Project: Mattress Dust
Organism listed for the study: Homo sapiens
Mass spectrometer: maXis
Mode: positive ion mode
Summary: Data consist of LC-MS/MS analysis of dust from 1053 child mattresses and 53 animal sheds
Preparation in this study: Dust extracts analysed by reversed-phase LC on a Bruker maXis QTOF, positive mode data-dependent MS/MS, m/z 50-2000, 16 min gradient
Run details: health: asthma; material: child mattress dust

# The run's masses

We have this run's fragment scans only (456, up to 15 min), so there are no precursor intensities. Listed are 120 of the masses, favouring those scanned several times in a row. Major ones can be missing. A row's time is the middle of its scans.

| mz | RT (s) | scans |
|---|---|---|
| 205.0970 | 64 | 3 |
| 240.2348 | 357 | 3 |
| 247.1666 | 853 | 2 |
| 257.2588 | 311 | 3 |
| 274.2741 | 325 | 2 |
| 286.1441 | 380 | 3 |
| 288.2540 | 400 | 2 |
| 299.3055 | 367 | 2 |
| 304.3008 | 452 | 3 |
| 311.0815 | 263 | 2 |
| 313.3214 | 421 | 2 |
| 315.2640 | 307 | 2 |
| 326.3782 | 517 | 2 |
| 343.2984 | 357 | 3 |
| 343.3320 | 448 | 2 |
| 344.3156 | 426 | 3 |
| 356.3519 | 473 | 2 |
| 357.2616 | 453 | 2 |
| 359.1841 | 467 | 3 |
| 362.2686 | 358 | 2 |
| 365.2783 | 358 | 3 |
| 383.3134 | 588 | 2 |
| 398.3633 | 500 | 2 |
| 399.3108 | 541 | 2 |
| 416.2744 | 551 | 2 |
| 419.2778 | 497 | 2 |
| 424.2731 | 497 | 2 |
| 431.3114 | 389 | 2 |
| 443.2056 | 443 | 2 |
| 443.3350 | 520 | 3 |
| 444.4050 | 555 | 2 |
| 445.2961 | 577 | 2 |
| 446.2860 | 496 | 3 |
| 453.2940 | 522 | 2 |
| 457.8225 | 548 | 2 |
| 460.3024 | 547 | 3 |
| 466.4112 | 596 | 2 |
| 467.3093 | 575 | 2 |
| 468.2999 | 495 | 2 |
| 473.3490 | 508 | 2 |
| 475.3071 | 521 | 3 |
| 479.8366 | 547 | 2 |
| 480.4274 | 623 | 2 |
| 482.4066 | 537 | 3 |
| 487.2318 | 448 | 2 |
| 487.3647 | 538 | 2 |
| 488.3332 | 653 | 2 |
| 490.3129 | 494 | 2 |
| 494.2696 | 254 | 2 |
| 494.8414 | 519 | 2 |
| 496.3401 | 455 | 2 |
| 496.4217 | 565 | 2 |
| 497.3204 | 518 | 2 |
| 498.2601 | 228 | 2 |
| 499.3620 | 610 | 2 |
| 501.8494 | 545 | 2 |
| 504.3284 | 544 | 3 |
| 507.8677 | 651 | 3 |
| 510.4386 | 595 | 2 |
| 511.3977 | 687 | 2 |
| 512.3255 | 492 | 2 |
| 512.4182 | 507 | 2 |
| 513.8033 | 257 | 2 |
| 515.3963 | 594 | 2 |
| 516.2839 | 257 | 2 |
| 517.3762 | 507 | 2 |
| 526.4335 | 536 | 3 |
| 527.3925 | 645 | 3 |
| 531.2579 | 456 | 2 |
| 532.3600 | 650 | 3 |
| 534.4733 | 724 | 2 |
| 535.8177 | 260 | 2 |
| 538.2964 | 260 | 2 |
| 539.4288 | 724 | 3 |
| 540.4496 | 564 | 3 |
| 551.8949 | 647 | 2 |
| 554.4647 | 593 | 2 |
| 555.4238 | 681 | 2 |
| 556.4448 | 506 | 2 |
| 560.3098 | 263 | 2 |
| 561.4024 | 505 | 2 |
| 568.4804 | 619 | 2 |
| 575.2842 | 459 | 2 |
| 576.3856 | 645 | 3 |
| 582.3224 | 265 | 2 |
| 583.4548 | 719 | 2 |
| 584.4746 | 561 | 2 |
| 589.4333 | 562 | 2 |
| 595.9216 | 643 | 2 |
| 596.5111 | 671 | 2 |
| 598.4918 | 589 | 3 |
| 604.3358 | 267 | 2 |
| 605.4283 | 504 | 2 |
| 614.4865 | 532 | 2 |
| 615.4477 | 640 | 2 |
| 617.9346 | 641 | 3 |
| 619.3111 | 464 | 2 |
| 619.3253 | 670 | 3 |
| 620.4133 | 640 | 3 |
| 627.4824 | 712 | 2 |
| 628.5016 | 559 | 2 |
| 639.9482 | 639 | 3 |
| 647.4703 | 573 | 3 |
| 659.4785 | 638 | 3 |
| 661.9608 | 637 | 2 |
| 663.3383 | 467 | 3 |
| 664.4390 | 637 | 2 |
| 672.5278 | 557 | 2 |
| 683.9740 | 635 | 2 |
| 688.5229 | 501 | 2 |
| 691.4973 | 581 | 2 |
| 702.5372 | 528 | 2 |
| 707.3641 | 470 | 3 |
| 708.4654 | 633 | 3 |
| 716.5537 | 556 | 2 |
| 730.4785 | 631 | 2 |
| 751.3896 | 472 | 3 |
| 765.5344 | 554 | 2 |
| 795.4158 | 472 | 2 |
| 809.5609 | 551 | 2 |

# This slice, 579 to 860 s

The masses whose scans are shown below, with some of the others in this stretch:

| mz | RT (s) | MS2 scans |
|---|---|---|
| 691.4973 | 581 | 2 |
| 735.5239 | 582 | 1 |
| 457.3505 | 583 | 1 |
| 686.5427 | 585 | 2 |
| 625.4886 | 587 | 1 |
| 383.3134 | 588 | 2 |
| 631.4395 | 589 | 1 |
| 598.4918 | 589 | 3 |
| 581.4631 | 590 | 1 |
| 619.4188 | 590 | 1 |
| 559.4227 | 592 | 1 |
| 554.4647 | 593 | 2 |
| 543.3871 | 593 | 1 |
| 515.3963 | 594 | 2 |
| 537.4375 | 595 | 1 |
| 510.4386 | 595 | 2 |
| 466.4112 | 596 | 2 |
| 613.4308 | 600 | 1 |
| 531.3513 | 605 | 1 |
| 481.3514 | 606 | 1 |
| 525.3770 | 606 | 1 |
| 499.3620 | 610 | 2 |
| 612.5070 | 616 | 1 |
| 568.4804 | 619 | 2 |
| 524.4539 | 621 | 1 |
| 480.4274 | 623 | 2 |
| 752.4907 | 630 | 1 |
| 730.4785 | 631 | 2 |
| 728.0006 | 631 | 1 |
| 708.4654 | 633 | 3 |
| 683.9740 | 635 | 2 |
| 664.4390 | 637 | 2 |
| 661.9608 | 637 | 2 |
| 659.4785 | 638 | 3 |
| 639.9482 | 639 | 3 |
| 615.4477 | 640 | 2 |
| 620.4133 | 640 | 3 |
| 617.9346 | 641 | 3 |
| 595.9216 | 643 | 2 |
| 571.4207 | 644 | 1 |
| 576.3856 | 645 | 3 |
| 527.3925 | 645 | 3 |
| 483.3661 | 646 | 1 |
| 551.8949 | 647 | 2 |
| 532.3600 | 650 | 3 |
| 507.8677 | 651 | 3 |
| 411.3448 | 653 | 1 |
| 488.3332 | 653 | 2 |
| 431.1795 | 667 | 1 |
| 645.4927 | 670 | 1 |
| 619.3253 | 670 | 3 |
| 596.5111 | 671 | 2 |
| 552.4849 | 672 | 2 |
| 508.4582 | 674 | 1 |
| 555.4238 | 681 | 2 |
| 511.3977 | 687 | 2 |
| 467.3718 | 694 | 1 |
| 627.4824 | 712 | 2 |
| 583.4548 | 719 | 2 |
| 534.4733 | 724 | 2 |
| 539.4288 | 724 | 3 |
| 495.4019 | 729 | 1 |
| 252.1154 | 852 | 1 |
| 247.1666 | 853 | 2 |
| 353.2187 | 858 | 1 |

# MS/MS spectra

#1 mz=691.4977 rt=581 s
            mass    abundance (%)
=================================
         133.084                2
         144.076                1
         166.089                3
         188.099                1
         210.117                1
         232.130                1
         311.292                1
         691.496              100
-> Ion formula probably C35H72NaO11+. A better scan would help confirm this.

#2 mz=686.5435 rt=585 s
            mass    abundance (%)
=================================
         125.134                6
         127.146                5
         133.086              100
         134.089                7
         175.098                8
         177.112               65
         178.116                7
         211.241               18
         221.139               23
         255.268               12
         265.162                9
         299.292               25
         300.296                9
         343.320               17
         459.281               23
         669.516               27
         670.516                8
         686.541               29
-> C35H76NO11+; most likely C35H72O11 as [M+NH4]+. No structure assigned. A better scan would help confirm this.
Chance of each structure for C35H72O11 [M+NH4]+:
CCCCCCCCCCCCCCCOCCOCCOCCOCCOCCOCCOCCOCCOCCOCCO: 0.33
not listed: 0.67
Peak formulas, by exact mass:
211.241 C15H31+
221.139 C10H21O5+
255.268 C17H35O+
265.162 C12H25O6+
299.292 C19H39O2+
343.320 C21H43O3+
459.281 C20H43O11+
669.516 C35H73O11+ (NH3 lost)
686.541 C35H76NO11+ precursor

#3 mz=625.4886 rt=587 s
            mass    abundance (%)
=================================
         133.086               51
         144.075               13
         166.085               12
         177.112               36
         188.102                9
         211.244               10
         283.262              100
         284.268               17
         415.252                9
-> Tentatively CCCCCCCCCCCCCCCOCCOCCOCCOCCOCCOCCOCCOCCOCCO or a related isomer (C33H68O10, [M+H]+).
Peak formulas, by exact mass:
211.244 C15H31+
283.262 C18H35O2+
415.252 C18H39O10+

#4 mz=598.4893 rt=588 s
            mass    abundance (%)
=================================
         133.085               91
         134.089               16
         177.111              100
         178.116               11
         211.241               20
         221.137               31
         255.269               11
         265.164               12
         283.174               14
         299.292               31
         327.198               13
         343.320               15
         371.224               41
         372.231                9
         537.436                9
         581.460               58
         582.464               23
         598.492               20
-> The ion is C31H68NO9+.
Peak formulas, by exact mass:
211.241 C15H31+
255.269 C17H35O+
265.164 C12H25O6+
283.174 C12H27O7+
299.292 C19H39O2+
371.224 C16H35O9+
537.436 C29H61O8+ (C2H7NO lost)
581.460 C31H65O9+ (NH3 lost)
598.492 C31H68NO9+ precursor

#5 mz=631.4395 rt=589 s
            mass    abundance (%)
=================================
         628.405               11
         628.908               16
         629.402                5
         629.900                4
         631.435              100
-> The ion is C32H64NaO10+. Another ion of the same compound would help confirm this.

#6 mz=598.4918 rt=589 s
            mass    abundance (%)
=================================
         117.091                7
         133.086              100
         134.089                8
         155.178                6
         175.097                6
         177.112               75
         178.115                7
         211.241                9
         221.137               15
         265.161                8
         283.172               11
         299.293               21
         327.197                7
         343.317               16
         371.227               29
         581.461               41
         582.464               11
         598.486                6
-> Tentatively CCCCCCCCCCCCCCCOCCOCCOCCOCCOCCOCCOCCOCCO or a related isomer (C31H64O9, [M+NH4]+).
Chance of each structure for C31H64O9 [M+NH4]+:
CCCCCCCCCCCCCCCOCCOCCOCCOCCOCCOCCOCCOCCO: 0.41
not listed: 0.59
Peak formulas, by exact mass:
117.091 C6H13O2+
155.178 C11H23+
175.097 C8H15O4+
211.241 C15H31+
299.293 C19H39O2+
371.227 C16H35O9+
581.461 C31H65O9+ (NH3 lost)
598.486 C31H68NO9+ precursor

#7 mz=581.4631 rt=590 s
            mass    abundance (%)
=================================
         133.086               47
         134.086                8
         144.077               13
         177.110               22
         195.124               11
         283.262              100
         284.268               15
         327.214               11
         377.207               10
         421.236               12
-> Appears at about the same time as scan 6, and together they fit one molecule, C31H64O9, as [M+NH4]+ there and [M+H]+ here. Tentatively CCCCCCCCCCCCCCCOCCOCCOCCOCCOCCOCCOCCOCCO or a related isomer (C31H64O9, [M+H]+).
Peak formulas, by exact mass:
195.124 C8H19O5+
283.262 C18H35O2+

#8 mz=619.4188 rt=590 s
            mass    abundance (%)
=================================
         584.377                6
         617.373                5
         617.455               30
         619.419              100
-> Appears at about the same time as scan 6, and together they fit one molecule, C31H64O9, as [M+NH4]+ there and [M+K]+ here. That would make the ion C31H64KO9+.

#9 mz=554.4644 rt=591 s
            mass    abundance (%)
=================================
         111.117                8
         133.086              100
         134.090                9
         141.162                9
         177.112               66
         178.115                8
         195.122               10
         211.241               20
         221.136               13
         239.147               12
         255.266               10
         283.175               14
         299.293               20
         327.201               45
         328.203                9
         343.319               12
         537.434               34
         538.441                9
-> Tentatively CCCCCCCCCCCCCCCOCCOCCOCCOCCOCCOCCOCCO or a related isomer (C29H60O8, [M+NH4]+).
Peak formulas, by exact mass:
111.117 C8H15+
141.162 C10H21+
195.122 C8H19O5+
211.241 C15H31+
239.147 C10H23O6+
255.266 C17H35O+
283.175 C12H27O7+
299.293 C19H39O2+
327.201 C14H31O8+
537.434 C29H61O8+ (NH3 lost)

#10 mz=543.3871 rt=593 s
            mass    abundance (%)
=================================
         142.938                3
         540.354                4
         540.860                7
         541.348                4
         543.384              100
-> The ion is C28H56NaO8+. Another ion of the same compound would help confirm this.

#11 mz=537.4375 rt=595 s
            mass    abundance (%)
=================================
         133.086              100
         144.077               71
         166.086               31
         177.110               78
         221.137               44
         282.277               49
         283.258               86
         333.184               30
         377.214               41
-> Comes out with scan 9, and the two masses fit one molecule, C29H60O8, as [M+NH4]+ there and [M+H]+ here. That would make the ion C29H61O8+.
Chance of each structure for C29H60O8 [M+H]+:
CCCCCCCCCCCCCCCOCCOCCOCCOCCOCCOCCOCCO: 0.44
CCCCCCCCCCCCCOCC(C)OCC(C)OCCOCCOCCOCCOCCO: 0.04
not listed: 0.52

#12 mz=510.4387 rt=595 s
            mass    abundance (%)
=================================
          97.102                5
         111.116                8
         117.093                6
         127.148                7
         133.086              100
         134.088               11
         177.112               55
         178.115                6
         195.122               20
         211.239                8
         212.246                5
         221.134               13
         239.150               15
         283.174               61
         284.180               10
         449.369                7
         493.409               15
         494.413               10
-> C27H60NO7+; most likely C27H56O7 as [M+NH4]+. No structure assigned. Class: Organooxygen compounds.
Chance of each structure for C27H56O7 [M+NH4]+:
CCCCCCCCCCCCCCCOCCOCCOCCOCCOCCOCCO: 0.45
not listed: 0.55
Peak formulas, by exact mass:
97.102 C7H13+
111.116 C8H15+
117.093 C6H13O2+
127.148 C9H19+
195.122 C8H19O5+
239.150 C10H23O6+
283.174 C12H27O7+
493.409 C27H57O7+ (NH3 lost)

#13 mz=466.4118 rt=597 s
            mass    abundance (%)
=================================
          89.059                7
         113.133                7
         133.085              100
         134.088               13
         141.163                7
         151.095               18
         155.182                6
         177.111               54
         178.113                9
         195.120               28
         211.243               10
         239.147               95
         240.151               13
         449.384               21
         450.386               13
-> Tentatively CCCCCCCCCCCCCCCOCCOCCOCCOCCOCCO or a related isomer (C25H52O6, [M+NH4]+). Class: Organooxygen compounds.
Peak formulas, by exact mass:
113.133 C8H17+
141.163 C10H21+
151.095 C6H15O4+
195.120 C8H19O5+
211.243 C15H31+
239.147 C10H23O6+
449.384 C25H53O6+ (NH3 lost)

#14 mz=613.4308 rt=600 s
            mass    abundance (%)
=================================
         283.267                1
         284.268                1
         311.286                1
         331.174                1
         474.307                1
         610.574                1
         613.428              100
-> Ion formula probably C32H62NaO9+. Another ion of the same compound would help confirm this.

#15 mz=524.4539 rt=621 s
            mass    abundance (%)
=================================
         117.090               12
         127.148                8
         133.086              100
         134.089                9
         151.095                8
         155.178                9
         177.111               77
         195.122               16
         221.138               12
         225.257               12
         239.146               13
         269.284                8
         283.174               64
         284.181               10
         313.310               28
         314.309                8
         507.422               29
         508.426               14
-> Tentatively CCCCCCCCCCCCCCCCOCCOCCOCCOCCOCCOCCO or a related isomer (C28H58O7, [M+NH4]+).
Chance of each structure for C28H58O7 [M+NH4]+:
CCCCCCCCCCCCCCCCOCCOCCOCCOCCOCCOCCO: 0.41
not listed: 0.59
Peak formulas, by exact mass:
117.090 C6H13O2+
127.148 C9H19+
151.095 C6H15O4+
155.178 C11H23+
195.122 C8H19O5+
225.257 C16H33+
239.146 C10H23O6+
269.284 C18H37O+
283.174 C12H27O7+
507.422 C28H59O7+ (NH3 lost)

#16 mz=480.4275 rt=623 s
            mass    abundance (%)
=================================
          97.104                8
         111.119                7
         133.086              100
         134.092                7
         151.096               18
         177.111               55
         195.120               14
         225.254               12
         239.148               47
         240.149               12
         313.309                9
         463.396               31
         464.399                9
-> Tentatively 2-[2-[2-[2-(2-hexadecoxyethoxy)ethoxy]ethoxy]ethoxy]ethanol, CCCCCCCCCCCCCCCCOCCOCCOCCOCCOCCO or a related isomer (C26H54O6, [M+NH4]+).
Peak formulas, by exact mass:
111.119 C8H15+
151.096 C6H15O4+
195.120 C8H19O5+
239.148 C10H23O6+
463.396 C26H55O6+ (NH3 lost)

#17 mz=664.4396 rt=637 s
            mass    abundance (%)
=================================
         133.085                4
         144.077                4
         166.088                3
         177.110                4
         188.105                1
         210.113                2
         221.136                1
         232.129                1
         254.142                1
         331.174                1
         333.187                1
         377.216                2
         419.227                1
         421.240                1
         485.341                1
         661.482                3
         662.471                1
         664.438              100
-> Candidate ion formulas, none certain: C37H62NO9+, score 0.20.

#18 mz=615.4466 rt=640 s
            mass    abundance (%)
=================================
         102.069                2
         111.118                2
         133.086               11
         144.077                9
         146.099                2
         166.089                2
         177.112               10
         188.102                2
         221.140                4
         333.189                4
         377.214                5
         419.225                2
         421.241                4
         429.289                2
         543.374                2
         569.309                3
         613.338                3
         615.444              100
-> C32H64NaO9+; most likely C32H64O9 as [M+Na]+. No structure assigned. Another ion of the same compound would help confirm this.
Peak formulas, by exact mass:
111.118 C8H15+
419.225 C18H36NaO9+
615.444 C32H64NaO9+ precursor

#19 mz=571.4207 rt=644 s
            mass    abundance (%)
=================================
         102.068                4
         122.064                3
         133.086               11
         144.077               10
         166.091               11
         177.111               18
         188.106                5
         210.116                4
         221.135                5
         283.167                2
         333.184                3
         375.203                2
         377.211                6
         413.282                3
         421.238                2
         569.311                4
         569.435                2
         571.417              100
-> C30H60NaO8+; most likely C30H60O8 as [M+Na]+. No structure assigned. Another ion of the same compound would help confirm this.
Peak formulas, by exact mass:
221.135 C17H17+
375.203 C16H32NaO8+
377.211 C16H34NaO8+
571.417 C30H60NaO8+ precursor

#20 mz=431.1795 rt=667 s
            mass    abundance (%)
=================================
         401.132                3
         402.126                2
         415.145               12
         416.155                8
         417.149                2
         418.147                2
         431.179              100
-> [M+H]+ of C26H26N2O2S; best candidate, uncertain: CC(C)(C)c1ccc2oc(-c3ccc(-c4nc5cc(C(C)(C)C)ccc5o4)s3)nc2c1.
Chance of each structure for C26H26N2O2S [M+H]+:
CC(C)(C)c1ccc2oc(-c3ccc(-c4nc5cc(C(C)(C)C)ccc5o4)s3)nc2c1: 0.58
CC1(C)CCN2CCC(C)(C)c3c2c1cc1cc(-c2nc4ccccc4s2)c(=O)oc31: 0.05
not listed: 0.37
Peak formulas, by exact mass:
401.132 C24H21N2O2S+ (C2H6 lost)
415.145 C25H23N2O2S+ (CH4 lost)
431.179 C26H27N2O2S+ precursor

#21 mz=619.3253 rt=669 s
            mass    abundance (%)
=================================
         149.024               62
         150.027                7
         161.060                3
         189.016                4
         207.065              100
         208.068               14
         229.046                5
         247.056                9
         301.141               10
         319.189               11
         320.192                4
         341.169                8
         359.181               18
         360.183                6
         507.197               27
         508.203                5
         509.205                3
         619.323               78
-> Tentatively CC(C)CCCCCOC(=O)c1ccccc1C(=O)OCC(C)OC(=O)c1ccccc1C(=O)OCCCCCC(C)C or a related isomer (C35H48O8, [M+Na]+).
Chance of each structure for C35H48O8 [M+Na]+:
CC(C)CCCCCOC(=O)c1ccccc1C(=O)OCC(C)OC(=O)c1ccccc1C(=O)OCCCCCC(C)C: 0.13
CCCCC(CC)COC(=O)c1ccccc1C(=O)OCC(C)OC(=O)c1ccccc1C(=O)OCC(CC)CCCC (in silico): 0.05
not listed: 0.82
Peak formulas, by exact mass:
149.024 C8H5O3+
229.046 C11H10NaO4+
341.169 C19H26NaO4+
507.197 C27H32NaO8+
619.323 C35H48NaO8+ precursor

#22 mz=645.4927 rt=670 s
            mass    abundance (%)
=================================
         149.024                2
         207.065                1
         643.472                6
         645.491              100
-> Ion formula probably C34H70NaO9+. Another ion of the same compound would help confirm this.

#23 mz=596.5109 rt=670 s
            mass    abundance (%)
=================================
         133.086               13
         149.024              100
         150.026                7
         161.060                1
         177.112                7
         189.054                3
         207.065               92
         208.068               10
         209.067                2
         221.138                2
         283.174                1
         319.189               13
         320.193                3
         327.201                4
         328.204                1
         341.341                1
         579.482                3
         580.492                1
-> The ion is C32H70NO8+. A better scan would help confirm this.

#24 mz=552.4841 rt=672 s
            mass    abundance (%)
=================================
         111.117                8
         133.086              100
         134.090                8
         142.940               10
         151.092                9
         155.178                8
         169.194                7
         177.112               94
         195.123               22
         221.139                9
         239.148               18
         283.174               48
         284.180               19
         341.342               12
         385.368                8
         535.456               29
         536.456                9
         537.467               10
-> Tentatively CCCCCCCCCCCCCCCCCCOCCOCCOCCOCCOCCOCCO or a related isomer (C30H62O7, [M+NH4]+). Class: Organooxygen compounds.
Chance of each structure for C30H62O7 [M+NH4]+:
CCCCCCCCCCCCCCCCCCOCCOCCOCCOCCOCCOCCO: 0.41
not listed: 0.59
Peak formulas, by exact mass:
111.117 C8H15+
155.178 C11H23+
169.194 C12H25+
195.123 C8H19O5+
239.148 C10H23O6+
283.174 C12H27O7+
535.456 C30H63O7+ (NH3 lost)

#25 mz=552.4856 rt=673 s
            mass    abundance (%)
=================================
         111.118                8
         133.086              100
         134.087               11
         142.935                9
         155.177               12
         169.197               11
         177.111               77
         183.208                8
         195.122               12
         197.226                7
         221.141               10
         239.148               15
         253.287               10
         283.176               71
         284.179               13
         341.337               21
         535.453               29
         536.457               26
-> The ion is C30H66NO7+.
Peak formulas, by exact mass:
111.118 C8H15+
169.197 C12H25+
195.122 C8H19O5+
197.226 C14H29+
239.148 C10H23O6+
253.287 C18H37+
283.176 C12H27O7+
535.453 C30H63O7+ (NH3 lost)
536.457 C29H62NO7+ (CH4 lost)

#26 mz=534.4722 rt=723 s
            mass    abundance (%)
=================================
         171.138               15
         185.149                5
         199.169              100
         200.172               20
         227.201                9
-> Ion formula probably C30H64NO6+.
Peak formulas, by exact mass:
171.138 C10H19O2+
199.169 C12H23O2+
227.201 C14H27O2+

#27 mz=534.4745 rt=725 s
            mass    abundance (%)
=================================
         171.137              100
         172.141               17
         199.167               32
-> Ion formula probably C30H64NO6+. A better scan would help confirm this.
Peak formulas, by exact mass:
171.137 C10H19O2+
199.167 C12H23O2+

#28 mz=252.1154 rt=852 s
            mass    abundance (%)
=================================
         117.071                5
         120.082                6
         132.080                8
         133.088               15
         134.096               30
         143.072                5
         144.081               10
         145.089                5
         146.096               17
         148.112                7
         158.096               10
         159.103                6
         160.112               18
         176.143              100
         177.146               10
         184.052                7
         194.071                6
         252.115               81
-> Candidate ion formulas, none certain: C14H19ClNO+, score 0.43.

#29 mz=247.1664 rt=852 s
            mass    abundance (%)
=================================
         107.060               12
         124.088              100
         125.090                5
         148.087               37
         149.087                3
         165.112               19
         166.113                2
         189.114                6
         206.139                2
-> Ion formula probably C12H19N6+.
Peak formulas, by exact mass:
107.060 C6H7N2+
124.088 C6H10N3+
148.087 C8H10N3+ (C4H9N3 lost)
165.112 C8H13N4+ (C4H6N2 lost)
189.114 C10H13N4+ (C2H6N2 lost)

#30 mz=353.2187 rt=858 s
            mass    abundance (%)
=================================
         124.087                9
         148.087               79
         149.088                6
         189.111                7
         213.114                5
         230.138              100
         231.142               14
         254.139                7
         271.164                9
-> Candidate ion formulas, none certain: C17H29N4O4+, score 0.27.

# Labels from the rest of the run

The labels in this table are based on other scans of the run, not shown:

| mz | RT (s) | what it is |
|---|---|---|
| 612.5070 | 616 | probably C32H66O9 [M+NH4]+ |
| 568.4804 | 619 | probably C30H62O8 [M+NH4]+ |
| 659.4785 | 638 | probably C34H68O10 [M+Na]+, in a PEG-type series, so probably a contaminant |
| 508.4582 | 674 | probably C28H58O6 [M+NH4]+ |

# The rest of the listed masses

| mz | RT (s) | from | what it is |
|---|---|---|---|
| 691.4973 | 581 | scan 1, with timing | probably [M+Na]+ of the molecule that gives 686.5427 (C35H72O11), in a PEG-type series, so probably a contaminant |
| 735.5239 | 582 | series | probably a PEG-type polymer or detergent, in a series with steps of C2H4O |
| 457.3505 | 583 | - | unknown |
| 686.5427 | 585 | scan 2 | probably C35H72O11 [M+NH4]+, in a PEG-type series, so probably a contaminant |
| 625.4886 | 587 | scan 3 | tentatively CCCCCCCCCCCCCCCOCCOCCOCCOCCOCCOCCOCCOCCOCCO or an isomer, C33H68O10 [M+H]+, usually a lab contaminant |
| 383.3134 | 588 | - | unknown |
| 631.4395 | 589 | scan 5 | probably C32H64NaO10+ |
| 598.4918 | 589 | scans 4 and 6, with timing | probably [M+NH4]+ of the molecule that gives 581.4631 (tentatively CCCCCCCCCCCCCCCOCCOCCOCCOCCOCCOCCOCCOCCO or an isomer), usually a lab contaminant |
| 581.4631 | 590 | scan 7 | tentatively CCCCCCCCCCCCCCCOCCOCCOCCOCCOCCOCCOCCOCCO or an isomer, C31H64O9 [M+H]+, usually a lab contaminant |
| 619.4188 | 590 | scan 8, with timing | probably [M+K]+ of the molecule that gives 581.4631 (tentatively CCCCCCCCCCCCCCCOCCOCCOCCOCCOCCOCCOCCOCCO or an isomer), usually a lab contaminant |
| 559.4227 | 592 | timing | probably [M+Na]+ of the molecule that gives 554.4647 (tentatively CCCCCCCCCCCCCCCOCCOCCOCCOCCOCCOCCOCCO or an isomer), usually a lab contaminant |
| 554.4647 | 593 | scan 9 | tentatively CCCCCCCCCCCCCCCOCCOCCOCCOCCOCCOCCOCCO or an isomer, C29H60O8 [M+NH4]+, usually a lab contaminant |
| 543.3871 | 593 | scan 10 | probably C28H56NaO8+ |
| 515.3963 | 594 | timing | probably [M+Na]+ of the molecule that gives 510.4386 (C27H56O7), in a PEG-type series, so probably a contaminant |
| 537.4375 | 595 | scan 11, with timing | probably [M+H]+ of the molecule that gives 554.4647 (tentatively CCCCCCCCCCCCCCCOCCOCCOCCOCCOCCOCCOCCO or an isomer), usually a lab contaminant |
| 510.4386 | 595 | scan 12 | probably C27H56O7 [M+NH4]+, in a PEG-type series, so probably a contaminant |
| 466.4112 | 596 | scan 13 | tentatively CCCCCCCCCCCCCCCOCCOCCOCCOCCOCCO or an isomer, C25H52O6 [M+NH4]+, usually a lab contaminant |
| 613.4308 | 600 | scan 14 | tentatively C32H62NaO9+ |
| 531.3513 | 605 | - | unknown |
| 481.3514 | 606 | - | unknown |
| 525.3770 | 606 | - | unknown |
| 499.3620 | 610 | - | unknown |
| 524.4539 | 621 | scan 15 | tentatively CCCCCCCCCCCCCCCCOCCOCCOCCOCCOCCOCCO or an isomer, C28H58O7 [M+NH4]+, usually a lab contaminant |
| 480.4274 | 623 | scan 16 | tentatively 2-[2-[2-[2-(2-hexadecoxyethoxy)ethoxy]ethoxy]ethoxy]ethanol or an isomer, C26H54O6 [M+NH4]+, usually a lab contaminant |
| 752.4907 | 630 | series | probably a PEG-type polymer or detergent, in a series with steps of C2H4O |
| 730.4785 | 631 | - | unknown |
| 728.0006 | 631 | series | probably a PEG-type polymer or detergent, in a series with steps of C2H4O |
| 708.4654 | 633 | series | probably a PEG-type polymer or detergent, in a series with steps of C2H4O |
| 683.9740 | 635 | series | probably a PEG-type polymer or detergent, in a series with steps of C2H4O |
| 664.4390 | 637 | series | probably a PEG-type polymer or detergent, in a series with steps of C2H4O |
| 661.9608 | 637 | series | probably a PEG-type polymer or detergent, in a series with steps of C2H4O |
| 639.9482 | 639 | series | probably a PEG-type polymer or detergent, in a series with steps of C2H4O |
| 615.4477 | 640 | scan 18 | probably C32H64O9 [M+Na]+, in a PEG-type series, so probably a contaminant |
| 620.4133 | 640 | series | probably a PEG-type polymer or detergent, in a series with steps of C2H4O |
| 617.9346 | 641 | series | probably a PEG-type polymer or detergent, in a series with steps of C2H4O |
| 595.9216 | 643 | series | probably a PEG-type polymer or detergent, in a series with steps of C2H4O |
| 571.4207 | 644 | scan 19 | probably C30H60O8 [M+Na]+, in a PEG-type series, so probably a contaminant |
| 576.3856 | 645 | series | probably a PEG-type polymer or detergent, in a series with steps of C2H4O |
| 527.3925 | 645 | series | probably a PEG-type polymer or detergent, in a series with steps of C2H4O |
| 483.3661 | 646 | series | probably a PEG-type polymer or detergent, in a series with steps of C2H4O |
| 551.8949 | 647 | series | probably a PEG-type polymer or detergent, in a series with steps of C2H4O |
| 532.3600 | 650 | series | probably a PEG-type polymer or detergent, in a series with steps of C2H4O |
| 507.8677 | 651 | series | probably a PEG-type polymer or detergent, in a series with steps of C2H4O |
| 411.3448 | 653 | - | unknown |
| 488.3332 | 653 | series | probably a PEG-type polymer or detergent, in a series with steps of C2H4O |
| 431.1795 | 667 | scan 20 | tentatively CC(C)(C)c1ccc2oc(-c3ccc(-c4nc5cc(C(C)(C)C)ccc5o4)s3)nc2c1, C26H26N2O2S [M+H]+, usually a lab contaminant |
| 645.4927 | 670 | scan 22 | tentatively C34H70NaO9+ |
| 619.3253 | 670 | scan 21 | tentatively CC(C)CCCCCOC(=O)c1ccccc1C(=O)OCC(C)OC(=O)c1ccccc1C(=O)OCCCCCC(C)C or an isomer, C35H48O8 [M+Na]+ |
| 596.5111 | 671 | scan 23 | probably C32H70NO8+ |
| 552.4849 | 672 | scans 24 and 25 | tentatively CCCCCCCCCCCCCCCCCCOCCOCCOCCOCCOCCOCCO or an isomer, C30H62O7 [M+NH4]+, usually a lab contaminant |
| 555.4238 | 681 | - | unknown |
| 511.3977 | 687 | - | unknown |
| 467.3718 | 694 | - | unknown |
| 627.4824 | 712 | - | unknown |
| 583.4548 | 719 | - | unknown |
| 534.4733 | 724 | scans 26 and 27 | tentatively C30H64NO6+ |
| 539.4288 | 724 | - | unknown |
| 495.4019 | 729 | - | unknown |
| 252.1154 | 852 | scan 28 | unknown |
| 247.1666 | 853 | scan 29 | tentatively C12H19N6+ |
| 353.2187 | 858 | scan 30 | unknown |

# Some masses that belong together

- At 585 s, 2 masses probably come from one molecule, C35H72O11, in a PEG-type series, so probably a contaminant: 686.5427 [M+NH4]+ and 691.4973 [M+Na]+.
- At 590 s, 3 masses probably come from one molecule, tentatively CCCCCCCCCCCCCCCOCCOCCOCCOCCOCCOCCOCCOCCO or an isomer (C31H64O9), usually a lab contaminant: 581.4631 [M+H]+, 598.4918 [M+NH4]+ and 619.4188 [M+K]+.
- At 593 s, 3 masses probably come from one molecule, tentatively CCCCCCCCCCCCCCCOCCOCCOCCOCCOCCOCCOCCO or an isomer (C29H60O8), usually a lab contaminant: 554.4647 [M+NH4]+, 537.4375 [M+H]+ and 559.4227 [M+Na]+.
- At 595 s, 2 masses probably come from one molecule, C27H56O7, in a PEG-type series, so probably a contaminant: 510.4386 [M+NH4]+ and 515.3963 [M+Na]+.